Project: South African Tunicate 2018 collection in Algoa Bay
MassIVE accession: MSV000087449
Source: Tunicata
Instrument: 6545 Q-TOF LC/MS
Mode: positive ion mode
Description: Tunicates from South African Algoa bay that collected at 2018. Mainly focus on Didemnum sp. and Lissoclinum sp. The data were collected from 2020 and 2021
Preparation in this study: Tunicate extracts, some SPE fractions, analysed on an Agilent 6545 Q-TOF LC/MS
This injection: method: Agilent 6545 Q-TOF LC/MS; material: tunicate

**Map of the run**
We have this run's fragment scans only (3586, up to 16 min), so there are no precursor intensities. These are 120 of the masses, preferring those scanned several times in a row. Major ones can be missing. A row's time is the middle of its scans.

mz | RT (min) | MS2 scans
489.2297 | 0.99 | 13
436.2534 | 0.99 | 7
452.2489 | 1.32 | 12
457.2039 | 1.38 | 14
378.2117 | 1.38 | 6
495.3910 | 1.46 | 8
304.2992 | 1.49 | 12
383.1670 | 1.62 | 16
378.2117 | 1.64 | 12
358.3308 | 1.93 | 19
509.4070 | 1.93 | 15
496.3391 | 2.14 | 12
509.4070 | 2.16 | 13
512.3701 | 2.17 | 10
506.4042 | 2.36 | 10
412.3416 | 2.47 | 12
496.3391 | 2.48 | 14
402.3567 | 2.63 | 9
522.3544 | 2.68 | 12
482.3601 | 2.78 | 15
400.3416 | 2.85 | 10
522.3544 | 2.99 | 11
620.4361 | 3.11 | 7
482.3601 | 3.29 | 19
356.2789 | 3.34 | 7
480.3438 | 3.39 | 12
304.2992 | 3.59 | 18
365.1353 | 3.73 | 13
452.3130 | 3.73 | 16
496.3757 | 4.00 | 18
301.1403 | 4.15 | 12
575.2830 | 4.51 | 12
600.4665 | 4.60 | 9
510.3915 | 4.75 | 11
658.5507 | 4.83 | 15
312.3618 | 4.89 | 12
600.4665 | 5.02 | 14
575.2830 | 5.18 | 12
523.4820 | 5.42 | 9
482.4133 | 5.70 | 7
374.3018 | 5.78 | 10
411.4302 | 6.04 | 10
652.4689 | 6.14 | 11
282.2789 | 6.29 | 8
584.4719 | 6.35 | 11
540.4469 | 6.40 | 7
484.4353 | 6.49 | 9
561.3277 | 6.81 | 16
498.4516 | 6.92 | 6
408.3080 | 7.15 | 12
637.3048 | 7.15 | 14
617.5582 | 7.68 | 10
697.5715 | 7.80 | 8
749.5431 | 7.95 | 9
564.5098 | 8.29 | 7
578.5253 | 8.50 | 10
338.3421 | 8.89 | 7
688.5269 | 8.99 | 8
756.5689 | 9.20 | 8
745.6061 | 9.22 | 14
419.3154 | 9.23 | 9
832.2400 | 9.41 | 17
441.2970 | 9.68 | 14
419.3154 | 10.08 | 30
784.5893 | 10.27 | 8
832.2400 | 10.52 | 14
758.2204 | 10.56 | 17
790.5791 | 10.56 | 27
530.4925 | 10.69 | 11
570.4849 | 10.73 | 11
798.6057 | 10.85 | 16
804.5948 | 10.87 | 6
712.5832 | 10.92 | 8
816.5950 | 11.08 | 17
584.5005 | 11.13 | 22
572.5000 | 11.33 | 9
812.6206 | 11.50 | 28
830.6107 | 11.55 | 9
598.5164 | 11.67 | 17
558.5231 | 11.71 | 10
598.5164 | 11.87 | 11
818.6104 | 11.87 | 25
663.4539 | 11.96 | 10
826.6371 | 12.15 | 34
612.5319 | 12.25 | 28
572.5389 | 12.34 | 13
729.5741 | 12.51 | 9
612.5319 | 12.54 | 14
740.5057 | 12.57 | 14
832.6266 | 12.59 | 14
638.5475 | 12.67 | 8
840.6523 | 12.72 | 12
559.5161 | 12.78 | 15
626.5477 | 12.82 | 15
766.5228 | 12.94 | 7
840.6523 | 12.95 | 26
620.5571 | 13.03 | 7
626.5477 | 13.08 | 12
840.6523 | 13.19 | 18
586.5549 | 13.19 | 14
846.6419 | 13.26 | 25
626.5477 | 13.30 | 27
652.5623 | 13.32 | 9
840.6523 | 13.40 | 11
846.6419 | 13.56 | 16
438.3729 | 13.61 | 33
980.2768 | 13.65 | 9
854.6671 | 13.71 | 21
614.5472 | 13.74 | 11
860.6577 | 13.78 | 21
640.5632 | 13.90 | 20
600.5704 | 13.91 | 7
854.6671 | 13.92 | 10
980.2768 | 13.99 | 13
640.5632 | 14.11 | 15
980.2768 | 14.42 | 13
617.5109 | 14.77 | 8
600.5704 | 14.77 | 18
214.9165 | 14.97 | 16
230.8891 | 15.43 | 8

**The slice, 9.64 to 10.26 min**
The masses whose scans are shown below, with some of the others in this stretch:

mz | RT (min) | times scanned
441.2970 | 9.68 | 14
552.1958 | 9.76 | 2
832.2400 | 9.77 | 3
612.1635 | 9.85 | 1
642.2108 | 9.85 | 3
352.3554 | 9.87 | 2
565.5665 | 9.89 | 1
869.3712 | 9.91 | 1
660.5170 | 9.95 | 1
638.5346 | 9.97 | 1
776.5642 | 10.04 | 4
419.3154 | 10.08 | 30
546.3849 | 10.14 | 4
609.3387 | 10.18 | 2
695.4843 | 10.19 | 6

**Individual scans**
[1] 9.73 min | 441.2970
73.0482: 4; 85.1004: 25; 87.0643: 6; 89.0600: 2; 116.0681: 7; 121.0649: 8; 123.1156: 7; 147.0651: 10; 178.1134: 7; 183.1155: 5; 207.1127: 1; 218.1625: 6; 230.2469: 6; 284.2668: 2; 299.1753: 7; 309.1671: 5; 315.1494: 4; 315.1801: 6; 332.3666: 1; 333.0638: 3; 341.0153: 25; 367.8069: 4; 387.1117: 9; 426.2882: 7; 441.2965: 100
Best ion formula, uncertain: C26H42NaO4+. This scan alone may not settle the call.

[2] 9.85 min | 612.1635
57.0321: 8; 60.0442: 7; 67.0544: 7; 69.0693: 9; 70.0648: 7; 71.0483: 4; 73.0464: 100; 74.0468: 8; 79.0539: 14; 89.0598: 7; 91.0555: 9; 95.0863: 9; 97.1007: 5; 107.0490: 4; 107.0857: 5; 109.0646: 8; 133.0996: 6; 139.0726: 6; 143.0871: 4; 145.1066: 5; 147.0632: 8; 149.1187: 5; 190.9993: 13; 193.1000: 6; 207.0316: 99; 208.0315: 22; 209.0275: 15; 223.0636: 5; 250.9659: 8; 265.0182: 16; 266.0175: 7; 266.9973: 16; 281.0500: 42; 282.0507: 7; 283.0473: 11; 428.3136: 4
Likely siloxane background ion. This scan alone may not settle the call. Estimated probability 0.93.

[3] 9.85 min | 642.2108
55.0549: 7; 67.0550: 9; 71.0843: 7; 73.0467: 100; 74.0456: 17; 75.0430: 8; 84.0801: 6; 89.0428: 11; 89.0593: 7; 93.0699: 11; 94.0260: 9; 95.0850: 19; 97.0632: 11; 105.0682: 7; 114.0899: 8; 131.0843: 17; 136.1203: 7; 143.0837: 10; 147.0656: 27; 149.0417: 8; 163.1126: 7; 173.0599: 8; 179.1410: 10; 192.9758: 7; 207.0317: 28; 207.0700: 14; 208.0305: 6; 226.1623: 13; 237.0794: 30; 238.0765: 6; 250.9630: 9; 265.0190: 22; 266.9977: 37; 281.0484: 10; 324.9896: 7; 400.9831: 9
Likely siloxane background ion. This scan alone may not settle the call. Estimated probability 0.93.

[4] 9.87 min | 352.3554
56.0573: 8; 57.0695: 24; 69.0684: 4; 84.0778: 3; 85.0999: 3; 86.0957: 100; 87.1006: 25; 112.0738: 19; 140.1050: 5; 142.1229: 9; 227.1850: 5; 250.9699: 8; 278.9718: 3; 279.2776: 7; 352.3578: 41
Best ion formula, uncertain: C23H46NO+. This scan alone may not settle the call. Estimated probability 0.72.
Annotated peaks: 57.0695 = C4H9+ | 86.0957 = C5H12N+ | 142.1229 = C8H16NO+ | 352.3578 = C23H46NO+ precursor

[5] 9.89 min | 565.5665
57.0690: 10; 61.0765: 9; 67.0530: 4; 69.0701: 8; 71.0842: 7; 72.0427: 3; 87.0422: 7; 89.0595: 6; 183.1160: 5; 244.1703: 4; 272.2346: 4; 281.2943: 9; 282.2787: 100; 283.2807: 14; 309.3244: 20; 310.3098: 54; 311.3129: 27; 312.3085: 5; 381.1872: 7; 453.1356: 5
[M+H]+ of C36H72N2O2; probably N-[2-(hexadecanoylamino)ethyl]octadecanamide, CCCCCCCCCCCCCCCCCC(=O)NCCNC(=O)CCCCCCCCCCCCCCC or a near isomer. Estimated probability 0.74. Likely class: Fatty Acyls.
Annotated peaks: 57.0690 = C4H9+ | 61.0765 = C2H9N2+ | 69.0701 = C5H9+ | 281.2943 = C18H37N2+ | 282.2787 = C18H36NO+ | 310.3098 = C20H40NO+

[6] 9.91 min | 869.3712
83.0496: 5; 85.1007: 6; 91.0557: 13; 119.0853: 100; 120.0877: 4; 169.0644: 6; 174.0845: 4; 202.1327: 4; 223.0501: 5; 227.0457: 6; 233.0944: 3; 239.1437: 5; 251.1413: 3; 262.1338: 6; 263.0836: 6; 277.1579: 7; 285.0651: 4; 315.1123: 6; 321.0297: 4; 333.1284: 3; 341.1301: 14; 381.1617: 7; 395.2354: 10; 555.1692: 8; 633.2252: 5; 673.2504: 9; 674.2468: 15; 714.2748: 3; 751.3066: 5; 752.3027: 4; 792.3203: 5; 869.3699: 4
C53H59O7P2+; most likely C53H58O7P2 as [M+H]+. No structure assigned. This scan alone may not settle the call. Estimated probability 0.74.
Ranked candidates for C53H58O7P2 [M+H]+: CC(C)(c1ccccc1)c1ccc(OP2OCC3(CO2)COP(=O)(Oc2ccc(C(C)(C)c4ccccc4)cc2C(C)(C)c2ccccc2)OC3)c(C(C)(C)c2ccccc2)c1 (in silico), p=11% | none of these, p=89%
Annotated peaks: 83.0496 = C5H7O+ | 85.1007 = C6H13+ | 119.0853 = C9H11+ | 169.0644 = C12H9O+ | 223.0501 = C4H17O6P2+ | 227.0457 = C10H12O4P+ | 239.1437 = C17H19O+ | 263.0836 = C14H16O3P+ | 277.1579 = C20H21O+ | 315.1123 = C11H25O6P2+ | 341.1301 = C20H22O3P+ | 751.3066 = C48H49O4P2+ | 869.3699 = C53H59O7P2+ precursor

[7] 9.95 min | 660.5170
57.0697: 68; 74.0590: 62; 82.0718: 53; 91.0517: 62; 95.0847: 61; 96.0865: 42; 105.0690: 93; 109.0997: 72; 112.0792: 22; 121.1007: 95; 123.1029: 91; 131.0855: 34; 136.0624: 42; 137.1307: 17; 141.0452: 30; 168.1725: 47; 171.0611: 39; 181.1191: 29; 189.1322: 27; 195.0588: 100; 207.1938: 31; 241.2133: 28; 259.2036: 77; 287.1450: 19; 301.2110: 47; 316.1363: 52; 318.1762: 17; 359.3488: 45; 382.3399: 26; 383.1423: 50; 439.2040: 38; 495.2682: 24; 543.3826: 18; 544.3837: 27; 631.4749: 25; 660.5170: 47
Best ion formula, uncertain: C38H71NNaO6+. This ion alone may not settle the call.

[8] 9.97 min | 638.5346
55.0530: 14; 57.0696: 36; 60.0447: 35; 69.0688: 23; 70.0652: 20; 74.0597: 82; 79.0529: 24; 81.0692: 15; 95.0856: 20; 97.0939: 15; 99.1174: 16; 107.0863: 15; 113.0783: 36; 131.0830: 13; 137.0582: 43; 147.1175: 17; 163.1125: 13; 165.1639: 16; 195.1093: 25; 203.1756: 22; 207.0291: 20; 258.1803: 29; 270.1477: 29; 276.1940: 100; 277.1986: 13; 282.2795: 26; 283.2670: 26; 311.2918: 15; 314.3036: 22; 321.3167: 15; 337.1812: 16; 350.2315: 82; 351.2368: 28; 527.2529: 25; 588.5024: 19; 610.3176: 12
Best ion formula, uncertain: C38H72NO6+. Estimated probability 0.81.
Annotated peaks: 57.0696 = C4H9+ | 81.0692 = C6H9+ | 95.0856 = C7H11+ | 99.1174 = C7H15+ | 107.0863 = C8H11+ | 147.1175 = C11H15+ | 163.1125 = C11H15O+ | 165.1639 = C12H21+ | 270.1477 = C17H20NO2+ | 282.2795 = C18H36NO+ | 314.3036 = C19H40NO2+ | 321.3167 = C22H41O+ | 350.2315 = C20H32NO4+

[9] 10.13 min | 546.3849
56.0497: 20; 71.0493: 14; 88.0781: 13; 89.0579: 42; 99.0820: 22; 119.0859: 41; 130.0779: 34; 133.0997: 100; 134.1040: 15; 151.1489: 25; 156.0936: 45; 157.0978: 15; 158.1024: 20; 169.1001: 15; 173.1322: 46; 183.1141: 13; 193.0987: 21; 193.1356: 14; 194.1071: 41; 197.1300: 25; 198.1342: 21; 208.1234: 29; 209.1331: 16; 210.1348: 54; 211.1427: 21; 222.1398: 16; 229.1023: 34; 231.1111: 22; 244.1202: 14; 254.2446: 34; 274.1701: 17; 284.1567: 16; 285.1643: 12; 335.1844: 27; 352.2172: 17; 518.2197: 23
Small ions: 173.1322 C13H17+, 151.1489 C11H19+, 119.0859 C9H11+, 71.0493 C4H7O+, 56.0497 C3H6N+.

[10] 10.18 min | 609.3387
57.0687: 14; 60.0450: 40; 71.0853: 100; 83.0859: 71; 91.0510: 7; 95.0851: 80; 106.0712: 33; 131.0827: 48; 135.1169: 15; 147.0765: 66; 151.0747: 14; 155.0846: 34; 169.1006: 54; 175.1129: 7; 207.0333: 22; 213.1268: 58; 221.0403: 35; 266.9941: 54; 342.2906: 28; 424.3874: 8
Best ion formula, uncertain: C34H50NaO8+. This scan alone may not settle the call. Estimated probability 0.80.
Annotated peaks: 71.0853 = C5H11+ | 83.0859 = C6H11+ | 95.0851 = C7H11+ | 135.1169 = C10H15+ | 151.0747 = C9H11O2+ | 155.0846 = C12H11+ | 169.1006 = C13H13+ | 213.1268 = C15H17O+

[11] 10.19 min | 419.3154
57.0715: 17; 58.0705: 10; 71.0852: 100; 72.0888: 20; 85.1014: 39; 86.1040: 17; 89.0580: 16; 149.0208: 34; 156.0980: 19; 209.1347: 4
C26H43O4+; most likely C26H42O4 as [M+H]+. No structure assigned. Estimated probability 0.89. Likely class: Benzene and substituted derivatives. This scan alone may not settle the call.
Annotated peaks: 71.0852 = C5H11+ | 85.1014 = C6H13+

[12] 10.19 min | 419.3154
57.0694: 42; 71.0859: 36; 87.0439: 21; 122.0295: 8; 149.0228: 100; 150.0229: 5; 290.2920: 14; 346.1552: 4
Tentative formulas, best first: C26H43O4+, score 0.86. The first would be C26H42O4 as [M+H]+. If C26H43O4+: fragments: 149.0228 C8H5O3+, 87.0439 C4H7O2+, 71.0859 C5H11+, 57.0694 C4H9+.

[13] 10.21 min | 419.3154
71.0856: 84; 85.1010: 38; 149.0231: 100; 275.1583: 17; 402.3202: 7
[M+H]+ of C26H42O4; probably Diisononyl phthalate, CC(C)CCCCCCOC(=O)c1ccccc1C(=O)OCCCCCCC(C)C or a near isomer. Estimated probability 0.84. Likely class: Benzene and substituted derivatives.
Ranked candidates for C26H42O4 [M+H]+: Diisononyl phthalate, CC(C)CCCCCCOC(=O)c1ccccc1C(=O)OCCCCCCC(C)C, p=37% | Bis(3,5,5-trimethylhexyl) phthalate, CC(CCOC(=O)c1ccccc1C(=O)OCCC(C)CC(C)(C)C)CC(C)(C)C, p=8% | none of these, p=55%
Annotated peaks: 71.0856 = C5H11+ | 85.1010 = C6H13+ | 149.0231 = C8H5O3+

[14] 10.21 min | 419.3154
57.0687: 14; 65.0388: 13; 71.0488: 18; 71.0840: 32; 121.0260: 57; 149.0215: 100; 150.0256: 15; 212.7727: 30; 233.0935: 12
Composition C26H43O4+; not identified further. This scan alone may not settle the call. Much of the strong signal is not assigned to this ion.

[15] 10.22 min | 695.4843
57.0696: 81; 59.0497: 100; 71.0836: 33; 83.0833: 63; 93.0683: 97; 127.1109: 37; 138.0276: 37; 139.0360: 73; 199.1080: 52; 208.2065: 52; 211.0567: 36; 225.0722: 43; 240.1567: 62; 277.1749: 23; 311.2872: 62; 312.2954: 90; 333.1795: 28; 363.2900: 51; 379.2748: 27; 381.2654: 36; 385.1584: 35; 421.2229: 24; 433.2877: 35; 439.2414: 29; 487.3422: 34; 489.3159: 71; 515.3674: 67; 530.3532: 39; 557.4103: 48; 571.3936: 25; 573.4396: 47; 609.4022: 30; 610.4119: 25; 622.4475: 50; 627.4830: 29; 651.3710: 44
Best ion formula, uncertain: C38H67N2O9+. Estimated probability 0.54.
Annotated peaks: 57.0696 = C4H9+ | 59.0497 = C3H7O+ | 127.1109 = C8H15O+ | 199.1080 = C9H15N2O3+ | 208.2065 = C14H26N+ | 211.0567 = C5H11N2O7+ | 225.0722 = C6H13N2O7+ | 277.1749 = C12H25N2O5+ | 333.1795 = C18H25N2O4+ | 363.2900 = C23H39O3+ | 379.2748 = C25H35N2O+ | 385.1584 = C17H25N2O8+ | 421.2229 = C23H33O7+ | 439.2414 = C22H35N2O7+ | 487.3422 = C30H47O5+ | 489.3159 = C24H45N2O8+ | 515.3674 = C27H51N2O7+ | 530.3532 = C27H50N2O8+• | 557.4103 = C34H55NO5+• | 571.3936 = C30H55N2O8+ | 573.4396 = C35H59NO5+• | 610.4119 = C37H56NO6+ | 627.4830 = C36H67O8+ (C2N2O lost)

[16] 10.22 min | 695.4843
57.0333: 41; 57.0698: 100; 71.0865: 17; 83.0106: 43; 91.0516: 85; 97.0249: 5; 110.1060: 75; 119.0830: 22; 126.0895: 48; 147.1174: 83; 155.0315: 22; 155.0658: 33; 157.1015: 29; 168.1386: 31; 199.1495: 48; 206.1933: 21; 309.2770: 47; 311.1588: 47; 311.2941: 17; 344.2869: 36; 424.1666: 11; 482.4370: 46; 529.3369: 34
Small ions: 168.1386 C10H18NO+, 157.1015 C12H13+, 147.1174 C11H15+, 57.0698 C4H9+, 57.0333 C3H5O+.

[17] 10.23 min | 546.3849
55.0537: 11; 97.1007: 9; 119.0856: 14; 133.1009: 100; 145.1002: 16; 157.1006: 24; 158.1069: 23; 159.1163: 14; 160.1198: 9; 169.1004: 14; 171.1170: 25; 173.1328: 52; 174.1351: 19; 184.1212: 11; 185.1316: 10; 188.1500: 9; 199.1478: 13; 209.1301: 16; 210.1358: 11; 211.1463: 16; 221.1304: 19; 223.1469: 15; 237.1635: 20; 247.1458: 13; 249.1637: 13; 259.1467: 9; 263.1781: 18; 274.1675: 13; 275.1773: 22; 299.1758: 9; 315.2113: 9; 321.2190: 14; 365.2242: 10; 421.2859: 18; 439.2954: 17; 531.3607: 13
Small ions: 173.1328 C13H17+, 171.1170 C13H15+, 169.1004 C13H13+, 159.1163 C12H15+, 157.1006 C12H13+, 145.1002 C11H13+, 133.1009 C10H13+, 119.0856 C9H11+, 97.1007 C7H13+, 55.0537 C4H7+.

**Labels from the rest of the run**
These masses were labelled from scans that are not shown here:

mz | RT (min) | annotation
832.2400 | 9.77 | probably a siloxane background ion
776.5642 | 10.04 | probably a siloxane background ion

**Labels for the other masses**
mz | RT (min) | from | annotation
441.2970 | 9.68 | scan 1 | tentatively C26H42NaO4+
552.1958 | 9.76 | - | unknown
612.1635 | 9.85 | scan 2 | probably a siloxane background ion
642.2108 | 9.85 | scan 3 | probably a siloxane background ion
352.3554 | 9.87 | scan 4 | tentatively C23H46NO+
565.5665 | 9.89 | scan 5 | likely N-[2-(hexadecanoylamino)ethyl]octadecanamide or an isomer, C36H72N2O2 [M+H]+, usually a lab contaminant
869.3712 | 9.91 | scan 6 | probably C53H58O7P2 [M+H]+
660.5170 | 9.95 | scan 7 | tentatively C38H71NNaO6+
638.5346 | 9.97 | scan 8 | tentatively C38H72NO6+
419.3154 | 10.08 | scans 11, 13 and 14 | likely Diisononyl phthalate or an isomer, C26H42O4 [M+H]+, usually a lab contaminant
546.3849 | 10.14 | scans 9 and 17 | unknown
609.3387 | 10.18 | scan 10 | tentatively C34H50NaO8+
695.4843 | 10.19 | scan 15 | tentatively C38H67N2O9+